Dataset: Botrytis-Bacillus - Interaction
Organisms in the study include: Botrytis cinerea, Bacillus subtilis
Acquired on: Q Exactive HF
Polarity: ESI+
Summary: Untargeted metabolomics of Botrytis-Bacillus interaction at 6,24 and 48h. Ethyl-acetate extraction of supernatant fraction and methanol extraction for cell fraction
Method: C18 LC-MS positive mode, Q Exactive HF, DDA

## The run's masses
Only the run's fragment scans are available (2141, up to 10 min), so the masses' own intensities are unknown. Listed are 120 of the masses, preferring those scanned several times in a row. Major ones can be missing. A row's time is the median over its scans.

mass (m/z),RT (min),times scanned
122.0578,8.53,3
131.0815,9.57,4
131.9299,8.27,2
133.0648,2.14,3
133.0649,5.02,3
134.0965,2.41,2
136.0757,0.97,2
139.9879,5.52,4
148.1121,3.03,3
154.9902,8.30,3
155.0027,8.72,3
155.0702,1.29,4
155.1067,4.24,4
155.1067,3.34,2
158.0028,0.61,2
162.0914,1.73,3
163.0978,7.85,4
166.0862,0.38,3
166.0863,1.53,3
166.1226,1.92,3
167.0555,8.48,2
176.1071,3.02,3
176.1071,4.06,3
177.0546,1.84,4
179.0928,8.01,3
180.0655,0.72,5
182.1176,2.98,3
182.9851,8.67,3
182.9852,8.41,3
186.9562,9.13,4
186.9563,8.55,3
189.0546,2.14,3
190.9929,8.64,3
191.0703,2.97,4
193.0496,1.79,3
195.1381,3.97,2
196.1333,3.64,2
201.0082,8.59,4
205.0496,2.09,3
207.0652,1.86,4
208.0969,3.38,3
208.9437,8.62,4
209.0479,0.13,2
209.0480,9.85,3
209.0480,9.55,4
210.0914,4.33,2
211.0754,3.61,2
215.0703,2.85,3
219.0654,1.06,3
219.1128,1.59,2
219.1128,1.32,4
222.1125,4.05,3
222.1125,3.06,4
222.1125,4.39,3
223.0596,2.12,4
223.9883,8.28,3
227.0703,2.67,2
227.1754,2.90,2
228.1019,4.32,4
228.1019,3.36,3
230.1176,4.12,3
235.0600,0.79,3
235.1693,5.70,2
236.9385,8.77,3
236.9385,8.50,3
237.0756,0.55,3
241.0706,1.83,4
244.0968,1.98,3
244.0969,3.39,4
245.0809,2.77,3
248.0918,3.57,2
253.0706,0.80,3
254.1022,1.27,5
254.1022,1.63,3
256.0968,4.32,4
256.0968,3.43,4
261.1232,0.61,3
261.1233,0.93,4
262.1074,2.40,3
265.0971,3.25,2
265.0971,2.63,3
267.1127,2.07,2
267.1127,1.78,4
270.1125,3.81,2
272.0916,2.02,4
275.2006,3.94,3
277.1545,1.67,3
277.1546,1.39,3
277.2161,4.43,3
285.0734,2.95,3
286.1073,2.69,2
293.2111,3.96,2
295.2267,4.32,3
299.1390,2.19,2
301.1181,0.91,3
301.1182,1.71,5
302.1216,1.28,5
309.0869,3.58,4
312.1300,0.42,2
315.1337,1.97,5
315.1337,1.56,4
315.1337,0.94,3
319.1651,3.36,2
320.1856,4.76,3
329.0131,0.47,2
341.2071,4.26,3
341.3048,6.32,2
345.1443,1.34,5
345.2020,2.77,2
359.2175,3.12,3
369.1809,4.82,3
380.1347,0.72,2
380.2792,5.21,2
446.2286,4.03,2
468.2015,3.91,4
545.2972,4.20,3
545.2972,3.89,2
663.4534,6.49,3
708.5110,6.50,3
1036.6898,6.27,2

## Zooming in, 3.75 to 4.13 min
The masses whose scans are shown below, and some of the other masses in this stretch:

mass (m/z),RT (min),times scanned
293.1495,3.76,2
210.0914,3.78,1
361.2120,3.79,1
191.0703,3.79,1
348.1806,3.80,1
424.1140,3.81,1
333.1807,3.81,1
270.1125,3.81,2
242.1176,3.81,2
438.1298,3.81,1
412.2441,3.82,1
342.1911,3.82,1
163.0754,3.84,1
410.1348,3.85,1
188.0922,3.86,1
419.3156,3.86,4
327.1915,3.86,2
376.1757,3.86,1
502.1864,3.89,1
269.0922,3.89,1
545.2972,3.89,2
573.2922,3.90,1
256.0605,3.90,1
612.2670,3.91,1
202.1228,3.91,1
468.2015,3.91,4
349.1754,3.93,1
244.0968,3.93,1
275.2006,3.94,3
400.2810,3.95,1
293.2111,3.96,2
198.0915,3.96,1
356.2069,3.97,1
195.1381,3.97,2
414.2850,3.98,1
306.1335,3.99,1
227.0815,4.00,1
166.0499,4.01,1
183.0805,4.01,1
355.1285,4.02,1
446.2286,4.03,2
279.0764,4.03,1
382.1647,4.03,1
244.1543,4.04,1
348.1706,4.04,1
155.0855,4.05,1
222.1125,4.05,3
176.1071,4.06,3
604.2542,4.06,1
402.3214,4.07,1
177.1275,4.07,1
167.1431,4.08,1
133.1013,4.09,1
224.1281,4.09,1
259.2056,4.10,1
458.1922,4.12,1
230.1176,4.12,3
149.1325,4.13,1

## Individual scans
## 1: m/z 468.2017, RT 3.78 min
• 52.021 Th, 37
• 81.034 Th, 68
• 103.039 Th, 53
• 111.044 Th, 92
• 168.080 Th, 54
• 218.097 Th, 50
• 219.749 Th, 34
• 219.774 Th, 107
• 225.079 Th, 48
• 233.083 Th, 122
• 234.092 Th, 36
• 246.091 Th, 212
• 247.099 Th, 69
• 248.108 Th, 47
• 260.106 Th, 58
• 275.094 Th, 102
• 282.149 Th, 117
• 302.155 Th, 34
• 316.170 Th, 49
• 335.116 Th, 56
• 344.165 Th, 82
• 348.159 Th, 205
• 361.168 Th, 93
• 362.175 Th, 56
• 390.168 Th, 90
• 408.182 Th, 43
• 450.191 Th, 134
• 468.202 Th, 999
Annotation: Ion formula probably C26H30NO7+.
Assigned peaks:
  81.034 = C5H5O+
  103.039 = C4H7O3+
  111.044 = C6H7O2+
  168.080 = C12H10N+
  218.097 = C16H12N+
  225.079 = C14H11NO2+•
  234.092 = C16H12NO+
  246.091 = C17H12NO+
  247.099 = C17H13NO+•
  248.108 = C17H14NO+
  275.094 = C18H13NO2+•
  282.149 = C18H20NO2+
  302.155 = C21H20NO+
  316.170 = C22H22NO+
  335.116 = C20H17NO4+•
  344.165 = C23H22NO2+
  361.168 = C23H23NO3+•
  362.175 = C23H24NO3+
  390.168 = C21H26O7+•
  408.182 = C24H26NO5+
  468.202 = precursor

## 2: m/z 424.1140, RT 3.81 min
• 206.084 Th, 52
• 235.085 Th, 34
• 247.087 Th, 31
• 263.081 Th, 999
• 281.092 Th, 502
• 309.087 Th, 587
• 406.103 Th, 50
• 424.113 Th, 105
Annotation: Likely formula C21H17N3O7 ([M+H]+, ion C21H18N3O7+).
Assigned peaks:
  263.081 = C16H11N2O2+
  309.087 = C17H13N2O4+
  424.113 = precursor
Structure candidates for C21H17N3O7 [M+H]+, most likely first:
  0.17 O=C(O)CC(NC(=O)c1cc2c([nH]c3ccccc32)c(-c2ccc(CO)o2)n1)C(=O)O (in silico)
  0.83 none of these

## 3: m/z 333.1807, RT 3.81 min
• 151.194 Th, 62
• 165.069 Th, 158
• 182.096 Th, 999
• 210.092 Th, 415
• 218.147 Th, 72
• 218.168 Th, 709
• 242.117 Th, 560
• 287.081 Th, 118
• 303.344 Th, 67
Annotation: Ion formula probably C18H25N2O4+.
Assigned peaks:
  182.096 = C13H12N+
  218.168 = C15H22O+•
  242.117 = C15H16NO2+

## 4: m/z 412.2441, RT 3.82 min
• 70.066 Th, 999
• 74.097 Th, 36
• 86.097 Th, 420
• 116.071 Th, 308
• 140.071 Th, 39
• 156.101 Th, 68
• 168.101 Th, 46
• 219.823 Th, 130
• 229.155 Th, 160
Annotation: Tentatively CCCNC(=O)C1OC1C(=O)NC(C(=O)N1CCCC1C(=O)OCC)C(C)CC or a related isomer (C20H33N3O6, [M+H]+). Likely class: Carboxylic acids and derivatives.
Assigned peaks:
  70.066 = C4H8N+
  86.097 = C5H12N+
  116.071 = C5H10NO2+
  156.101 = C8H14NO2+
  168.101 = C9H14NO2+
  229.155 = C11H21N2O3+

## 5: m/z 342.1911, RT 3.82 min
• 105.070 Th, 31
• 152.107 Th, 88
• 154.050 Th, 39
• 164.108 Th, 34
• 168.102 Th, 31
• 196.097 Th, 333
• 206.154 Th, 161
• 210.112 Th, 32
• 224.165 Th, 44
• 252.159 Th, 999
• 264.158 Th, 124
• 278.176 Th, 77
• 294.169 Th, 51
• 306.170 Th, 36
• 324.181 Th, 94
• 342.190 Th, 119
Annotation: Ion formula C17H28NO6+; adduct and structure open.
Assigned peaks:
  152.107 = C9H14NO+
  196.097 = C10H14NO3+
  206.154 = C13H20NO+
  224.165 = C13H22NO2+
  252.159 = C14H22NO3+
  278.176 = C16H24NO3+
  324.181 = C17H26NO5+
  342.190 = precursor

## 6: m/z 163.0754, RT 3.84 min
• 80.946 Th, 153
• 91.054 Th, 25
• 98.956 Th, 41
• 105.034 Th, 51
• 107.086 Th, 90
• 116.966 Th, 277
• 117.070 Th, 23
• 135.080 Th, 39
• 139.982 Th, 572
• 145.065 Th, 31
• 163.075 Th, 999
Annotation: Ion formula C10H11O2+; adduct and structure open. Another ion of the same compound would help confirm this. Some main peaks are unassigned, so the spectrum may be mixed.

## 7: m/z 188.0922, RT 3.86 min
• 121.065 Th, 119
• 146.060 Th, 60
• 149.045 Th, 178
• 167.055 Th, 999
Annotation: Likely siloxane background ion.

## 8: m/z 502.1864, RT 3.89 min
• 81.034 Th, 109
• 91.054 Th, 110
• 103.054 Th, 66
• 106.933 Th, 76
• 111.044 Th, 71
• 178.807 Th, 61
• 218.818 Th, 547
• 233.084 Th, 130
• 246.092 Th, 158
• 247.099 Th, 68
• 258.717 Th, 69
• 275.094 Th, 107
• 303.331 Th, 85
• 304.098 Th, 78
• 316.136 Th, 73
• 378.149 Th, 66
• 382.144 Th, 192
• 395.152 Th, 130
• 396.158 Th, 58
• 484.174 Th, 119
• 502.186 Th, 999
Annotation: Fragments with one fitting formula: 111.044 C6H7O2+, 103.054 C8H7+, 91.054 C7H7+, 81.034 C5H5O+.

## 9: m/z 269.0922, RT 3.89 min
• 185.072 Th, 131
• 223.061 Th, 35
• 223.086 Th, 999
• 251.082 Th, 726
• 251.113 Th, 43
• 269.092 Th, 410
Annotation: Tentatively 4-oxo-4-(9H-pyrido[3,4-b]indol-1-yl)butanoic acid, O=C(O)CCC(=O)c1nccc2c1[nH]c1ccccc12 (C15H12N2O3, [M+H]+).
Assigned peaks:
  185.072 = C11H9N2O+
  223.086 = C14H11N2O+
  251.082 = C15H11N2O2+
  269.092 = precursor
Structure candidates for C15H12N2O3 [M+H]+, most likely first:
  0.54 4-oxo-4-(9H-pyrido[3,4-b]indol-1-yl)butanoic acid, O=C(O)CCC(=O)c1nccc2c1[nH]c1ccccc12
  0.46 none of these

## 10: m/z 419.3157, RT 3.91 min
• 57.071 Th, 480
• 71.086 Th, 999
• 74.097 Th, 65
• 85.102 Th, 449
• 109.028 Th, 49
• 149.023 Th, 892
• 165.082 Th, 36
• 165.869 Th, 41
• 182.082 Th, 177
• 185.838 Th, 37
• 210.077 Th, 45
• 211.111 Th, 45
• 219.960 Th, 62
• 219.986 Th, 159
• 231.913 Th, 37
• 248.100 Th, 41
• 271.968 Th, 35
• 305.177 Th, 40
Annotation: Likely formula C26H42O4 ([M+H]+, ion C26H43O4+). Likely class: Benzene and substituted derivatives.
Assigned peaks:
  57.071 = C4H9+
  71.086 = C5H11+
  85.102 = C6H13+
  109.028 = C6H5O2+
  149.023 = C8H5O3+

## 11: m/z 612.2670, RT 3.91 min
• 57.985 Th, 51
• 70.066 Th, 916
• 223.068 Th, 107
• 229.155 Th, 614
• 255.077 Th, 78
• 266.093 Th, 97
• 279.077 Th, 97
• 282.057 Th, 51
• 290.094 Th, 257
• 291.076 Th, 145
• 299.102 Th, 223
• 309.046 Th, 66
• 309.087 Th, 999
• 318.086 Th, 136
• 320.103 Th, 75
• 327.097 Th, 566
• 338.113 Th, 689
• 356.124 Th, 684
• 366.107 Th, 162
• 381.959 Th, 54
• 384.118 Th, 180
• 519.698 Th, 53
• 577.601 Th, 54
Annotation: Likely formula C30H37N5O9 ([M+H]+, ion C30H38N5O9+).
Assigned peaks:
  70.066 = C4H8N+
  223.068 = C5H11N4O6+
  229.155 = C11H21N2O3+
  255.077 = C14H11N2O3+
  266.093 = C15H12N3O2+
  279.077 = C16H11N2O3+
  290.094 = C17H12N3O2+
  309.046 = C11H9N4O7+
  309.087 = C15H11N5O3+•
  320.103 = C18H14N3O3+
  327.097 = C15H13N5O4+•
  356.124 = C18H18N3O5+
  366.107 = C16H18N2O8+•
  384.118 = C16H20N2O9+•

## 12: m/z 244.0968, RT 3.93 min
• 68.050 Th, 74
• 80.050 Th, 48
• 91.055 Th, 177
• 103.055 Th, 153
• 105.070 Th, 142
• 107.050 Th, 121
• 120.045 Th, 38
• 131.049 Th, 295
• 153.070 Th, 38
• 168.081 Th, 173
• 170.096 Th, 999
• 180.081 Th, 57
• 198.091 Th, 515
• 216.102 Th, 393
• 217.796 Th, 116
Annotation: [M+H]+ of C14H13NO3, probably 2-(2-formylpyrrol-1-yl)-3-phenylpropanoic acid, O=Cc1cccn1C(Cc1ccccc1)C(=O)O.
Assigned peaks:
  68.050 = C4H6N+
  80.050 = C5H6N+
  91.055 = C7H7+ benzyl/tropylium
  103.055 = C8H7+
  105.070 = C8H9+
  107.050 = C7H7O+
  131.049 = C9H7O+
  168.081 = C12H10N+
  170.096 = C12H12N+
  180.081 = C13H10N+
  198.091 = C13H12NO+
  216.102 = C13H14NO2+
Structure candidates for C14H13NO3 [M+H]+, most likely first:
  0.71 2-(2-formylpyrrol-1-yl)-3-phenylpropanoic acid, O=Cc1cccn1C(Cc1ccccc1)C(=O)O
  0.04 O=C(O)C1=CCC2C(Cc3ccccc3)C(=O)N12
  0.25 none of these

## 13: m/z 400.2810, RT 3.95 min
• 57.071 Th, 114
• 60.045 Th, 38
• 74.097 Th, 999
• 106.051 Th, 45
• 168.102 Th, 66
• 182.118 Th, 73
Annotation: Ranked ion formulas (unconfirmed): C20H38N3O5+ 0.39. Fragments with one fitting formula: 74.097 C4H12N+.

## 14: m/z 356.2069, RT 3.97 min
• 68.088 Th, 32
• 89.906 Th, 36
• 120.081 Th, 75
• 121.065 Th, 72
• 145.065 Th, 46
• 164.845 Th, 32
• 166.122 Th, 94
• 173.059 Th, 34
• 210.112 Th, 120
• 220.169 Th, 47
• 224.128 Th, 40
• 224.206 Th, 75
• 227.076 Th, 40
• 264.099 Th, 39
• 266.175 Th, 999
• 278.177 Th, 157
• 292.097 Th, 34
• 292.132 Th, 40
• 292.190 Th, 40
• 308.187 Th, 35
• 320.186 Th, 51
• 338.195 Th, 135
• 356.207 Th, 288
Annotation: Ion formula C18H30NO6+; adduct and structure open.
Assigned peaks:
  120.081 = C8H10N+
  121.065 = C8H9O+
  145.065 = C10H9O+
  166.122 = C10H16NO+
  210.112 = C11H16NO3+
  220.169 = C14H22NO+
  224.128 = C12H18NO3+
  266.175 = C15H24NO3+
  278.177 = C16H24NO3+
  320.186 = C18H26NO4+
  356.207 = precursor

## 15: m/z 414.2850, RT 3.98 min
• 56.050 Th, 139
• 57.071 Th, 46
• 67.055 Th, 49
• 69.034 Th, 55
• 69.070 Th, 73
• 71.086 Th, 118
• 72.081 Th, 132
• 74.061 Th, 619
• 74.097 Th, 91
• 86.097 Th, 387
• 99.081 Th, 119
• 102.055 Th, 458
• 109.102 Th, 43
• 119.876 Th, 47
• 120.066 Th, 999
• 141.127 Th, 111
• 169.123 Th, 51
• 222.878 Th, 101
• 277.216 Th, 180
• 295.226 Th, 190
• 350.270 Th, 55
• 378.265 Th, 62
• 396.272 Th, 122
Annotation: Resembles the [M+H]+ spectrum of FA 16:1 amide of homoserine (m/z 356.2795); the precursor differs by +C2H2O2. Formula C22H39NO6, [M+H]+. The formula is firmer than the structure.
Assigned peaks:
  56.050 = C3H6N+
  57.071 = C4H9+
  67.055 = C5H7+
  69.070 = C5H9+
  74.061 = C3H8NO+
  102.055 = C4H8NO2+
  109.102 = C8H13+
  120.066 = C4H10NO3+
  169.123 = C10H17O2+
  277.216 = C18H29O2+
  350.270 = C21H36NO3+
  378.265 = C22H36NO4+

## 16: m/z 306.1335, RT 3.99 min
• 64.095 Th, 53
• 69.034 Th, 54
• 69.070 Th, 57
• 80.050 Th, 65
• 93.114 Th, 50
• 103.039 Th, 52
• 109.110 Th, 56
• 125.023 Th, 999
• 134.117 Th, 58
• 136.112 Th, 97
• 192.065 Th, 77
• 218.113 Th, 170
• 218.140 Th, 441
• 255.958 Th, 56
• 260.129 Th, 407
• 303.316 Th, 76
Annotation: Likely formula C16H19NO5 ([M+H]+, ion C16H20NO5+). Likely class: Carboxylic acids and derivatives.
Assigned peaks:
  69.034 = C4H5O+
  69.070 = C5H9+
  80.050 = C5H6N+
  103.039 = C4H7O3+
  125.023 = C6H5O3+
  136.112 = C9H14N+
  192.065 = C10H10NO3+
  260.129 = C15H18NO3+

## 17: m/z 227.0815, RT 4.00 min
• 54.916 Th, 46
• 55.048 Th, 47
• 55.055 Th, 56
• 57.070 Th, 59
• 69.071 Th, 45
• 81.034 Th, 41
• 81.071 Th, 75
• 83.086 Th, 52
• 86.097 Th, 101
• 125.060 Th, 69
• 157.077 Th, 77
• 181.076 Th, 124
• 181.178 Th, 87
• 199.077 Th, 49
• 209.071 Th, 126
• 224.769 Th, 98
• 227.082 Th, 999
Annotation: Likely formula C13H10N2O2 ([M+H]+, ion C13H11N2O2+).

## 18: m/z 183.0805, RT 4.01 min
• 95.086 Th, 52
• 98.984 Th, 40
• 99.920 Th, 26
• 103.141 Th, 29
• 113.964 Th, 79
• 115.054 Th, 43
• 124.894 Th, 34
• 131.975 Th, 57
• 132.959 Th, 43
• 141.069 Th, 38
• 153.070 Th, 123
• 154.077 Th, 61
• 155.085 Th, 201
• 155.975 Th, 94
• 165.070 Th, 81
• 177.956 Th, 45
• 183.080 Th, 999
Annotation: Likely formula C13H10O ([M+H]+, ion C13H11O+). A better scan would help confirm this.
Assigned peaks:
  115.054 = C9H7+
  141.069 = C11H9+
  153.070 = C12H9+
  154.077 = C12H10+•
  155.085 = C12H11+
  165.070 = C13H9+
  183.080 = precursor
Structure candidates for C13H10O [M+H]+, most likely first:
  0.12 2,8a-dihydrofluoren-9-one, O=C1C2=CCC=CC2=C2C=CC=CC12
  0.05 tricyclo[6.4.1.02,7]trideca-2,4,6,9,11-pentaen-13-one, O=C1C2C=CC=CC1c1ccccc12
  0.05 tricyclo[6.4.1.04,13]trideca-1(13),4,6,9,11-pentaen-2-one, O=C1CC2=CC=CC3C=CC=CC1=C23
  0.05 4-Phenylbenzaldehyde, O=Cc1ccc(-c2ccccc2)cc1
  0.73 none of these

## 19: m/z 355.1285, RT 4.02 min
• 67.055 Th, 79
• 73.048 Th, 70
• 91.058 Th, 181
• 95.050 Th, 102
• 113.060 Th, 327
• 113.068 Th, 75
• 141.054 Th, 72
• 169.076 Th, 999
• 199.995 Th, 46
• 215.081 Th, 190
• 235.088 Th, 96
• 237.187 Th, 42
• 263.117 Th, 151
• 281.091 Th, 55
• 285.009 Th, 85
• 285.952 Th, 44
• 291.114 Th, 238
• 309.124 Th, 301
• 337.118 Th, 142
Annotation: Ion formula probably C19H19N2O5+.
Assigned peaks:
  67.055 = C5H7+
  95.050 = C6H7O+
  113.060 = C6H9O2+
  141.054 = C7H9O3+
  169.076 = C11H9N2+
  215.081 = C12H11N2O2+
  235.088 = C15H11N2O+
  291.114 = C18H15N2O2+
  309.124 = C18H17N2O3+

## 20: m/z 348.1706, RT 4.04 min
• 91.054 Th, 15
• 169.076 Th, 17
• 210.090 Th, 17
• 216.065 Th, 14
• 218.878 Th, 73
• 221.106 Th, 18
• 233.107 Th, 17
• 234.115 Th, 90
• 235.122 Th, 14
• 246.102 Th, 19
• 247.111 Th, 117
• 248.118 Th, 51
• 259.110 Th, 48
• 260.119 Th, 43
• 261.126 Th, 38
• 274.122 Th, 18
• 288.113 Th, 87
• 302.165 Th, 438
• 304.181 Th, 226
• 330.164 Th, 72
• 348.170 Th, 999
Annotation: Likely formula C21H21N3O2 ([M+H]+, ion C21H22N3O2+).
Assigned peaks:
  169.076 = C11H9N2+
  234.115 = C16H14N2+•
  246.102 = C16H12N3+
  247.111 = C16H13N3+•
  248.118 = C16H14N3+
  259.110 = C17H13N3+•
  260.119 = C17H14N3+
  302.165 = C20H20N3+
  304.181 = C20H22N3+
  348.170 = precursor
Structure candidates for C21H21N3O2 [M+H]+, most likely first:
  0.16 CC(C)C(Nc1cnc(-c2ccccc2)c(-c2ccccc2)n1)C(=O)O (in silico)
  0.84 none of these

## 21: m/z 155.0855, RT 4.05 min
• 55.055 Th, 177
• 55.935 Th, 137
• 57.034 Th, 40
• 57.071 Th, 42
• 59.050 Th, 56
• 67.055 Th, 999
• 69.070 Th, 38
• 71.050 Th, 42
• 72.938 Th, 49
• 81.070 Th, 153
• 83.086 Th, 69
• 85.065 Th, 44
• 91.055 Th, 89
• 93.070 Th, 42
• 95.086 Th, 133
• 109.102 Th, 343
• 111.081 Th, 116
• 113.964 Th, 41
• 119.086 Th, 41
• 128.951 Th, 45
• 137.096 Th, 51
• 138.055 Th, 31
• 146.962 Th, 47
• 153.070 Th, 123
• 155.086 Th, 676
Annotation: Ion formula probably C12H11+.
Assigned peaks:
  55.055 = C4H7+
  67.055 = C5H7+
  91.055 = C7H7+
  155.086 = precursor

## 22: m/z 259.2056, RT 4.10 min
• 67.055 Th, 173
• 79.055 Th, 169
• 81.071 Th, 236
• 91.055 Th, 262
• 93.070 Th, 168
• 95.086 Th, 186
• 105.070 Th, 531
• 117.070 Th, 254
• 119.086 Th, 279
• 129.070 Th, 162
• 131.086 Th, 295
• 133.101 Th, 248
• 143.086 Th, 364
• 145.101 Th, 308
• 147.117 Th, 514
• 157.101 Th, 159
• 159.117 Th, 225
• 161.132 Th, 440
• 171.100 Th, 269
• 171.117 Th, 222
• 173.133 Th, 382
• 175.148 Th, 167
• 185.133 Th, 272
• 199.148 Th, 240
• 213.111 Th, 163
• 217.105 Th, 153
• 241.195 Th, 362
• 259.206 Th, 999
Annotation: Ion formula C18H27O+; adduct and structure open. Likely class: Fatty Acyls.
Assigned peaks:
  67.055 = C5H7+
  79.055 = C6H7+
  81.071 = C6H9+
  91.055 = C7H7+
  93.070 = C7H9+
  95.086 = C7H11+
  105.070 = C8H9+
  117.070 = C9H9+
  119.086 = C9H11+
  129.070 = C10H9+
  131.086 = C10H11+
  133.101 = C10H13+
  143.086 = C11H11+
  145.101 = C11H13+
  147.117 = C11H15+
  157.101 = C12H13+
  159.117 = C12H15+
  161.132 = C12H17+
  171.117 = C13H15+
  173.133 = C13H17+
  175.148 = C13H19+
  185.133 = C14H17+
  199.148 = C15H19+
  241.195 = C18H25+
  259.206 = precursor

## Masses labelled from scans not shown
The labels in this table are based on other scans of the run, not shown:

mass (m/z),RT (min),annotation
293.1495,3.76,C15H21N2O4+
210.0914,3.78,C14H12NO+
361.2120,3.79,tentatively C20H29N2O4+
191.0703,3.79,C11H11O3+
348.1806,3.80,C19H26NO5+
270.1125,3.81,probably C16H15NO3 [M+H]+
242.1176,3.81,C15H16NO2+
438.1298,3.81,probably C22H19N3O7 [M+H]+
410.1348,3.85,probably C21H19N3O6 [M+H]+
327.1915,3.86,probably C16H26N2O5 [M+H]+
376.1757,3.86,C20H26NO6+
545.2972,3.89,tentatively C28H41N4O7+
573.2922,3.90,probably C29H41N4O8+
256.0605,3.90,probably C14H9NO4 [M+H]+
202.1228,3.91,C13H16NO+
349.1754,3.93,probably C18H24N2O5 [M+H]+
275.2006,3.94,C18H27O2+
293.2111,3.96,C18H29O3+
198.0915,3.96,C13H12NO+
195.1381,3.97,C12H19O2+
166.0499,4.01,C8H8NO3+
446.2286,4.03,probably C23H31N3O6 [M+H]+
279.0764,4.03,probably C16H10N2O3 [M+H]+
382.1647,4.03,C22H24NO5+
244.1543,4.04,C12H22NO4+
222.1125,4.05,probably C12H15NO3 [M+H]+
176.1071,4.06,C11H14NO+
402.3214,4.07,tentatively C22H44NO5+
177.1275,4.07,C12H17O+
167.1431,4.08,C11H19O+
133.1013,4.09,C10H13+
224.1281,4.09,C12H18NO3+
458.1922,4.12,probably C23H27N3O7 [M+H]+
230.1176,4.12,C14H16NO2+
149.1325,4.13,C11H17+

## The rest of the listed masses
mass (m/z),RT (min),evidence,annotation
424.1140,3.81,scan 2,probably C21H17N3O7 [M+H]+
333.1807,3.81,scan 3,tentatively C18H25N2O4+
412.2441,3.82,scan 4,"tentatively CCCNC(=O)C1OC1C(=O)NC(C(=O)N1CCCC1C(=O)OCC)C(C)CC or an isomer, C20H33N3O6 [M+H]+"
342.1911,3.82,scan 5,C17H28NO6+
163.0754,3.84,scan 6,probably C10H11O2+ (the spectrum may be mixed)
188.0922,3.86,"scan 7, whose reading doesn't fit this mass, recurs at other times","unassigned (perhaps background, or a peak's tail)"
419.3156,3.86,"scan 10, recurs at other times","probably C26H42O4 [M+H]+ (perhaps background, or a peak's tail)"
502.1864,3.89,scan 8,unassigned
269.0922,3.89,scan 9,"tentatively 4-oxo-4-(9H-pyrido[3,4-b]indol-1-yl)butanoic acid, C15H12N2O3 [M+H]+"
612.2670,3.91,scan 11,probably C30H37N5O9 [M+H]+
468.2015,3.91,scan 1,tentatively C26H30NO7+
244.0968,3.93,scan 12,"likely 2-(2-formylpyrrol-1-yl)-3-phenylpropanoic acid, C14H13NO3 [M+H]+"
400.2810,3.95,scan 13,unassigned
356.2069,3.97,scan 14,C18H30NO6+
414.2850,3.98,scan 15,probably C22H39NO6 [M+H]+
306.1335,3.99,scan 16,probably C16H19NO5 [M+H]+
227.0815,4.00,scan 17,probably C13H10N2O2 [M+H]+
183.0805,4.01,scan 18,probably C13H10O [M+H]+
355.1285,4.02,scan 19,tentatively C19H19N2O5+
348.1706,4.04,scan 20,probably C21H21N3O2 [M+H]+
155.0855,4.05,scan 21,tentatively C12H11+
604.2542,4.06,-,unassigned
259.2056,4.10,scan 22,C18H27O+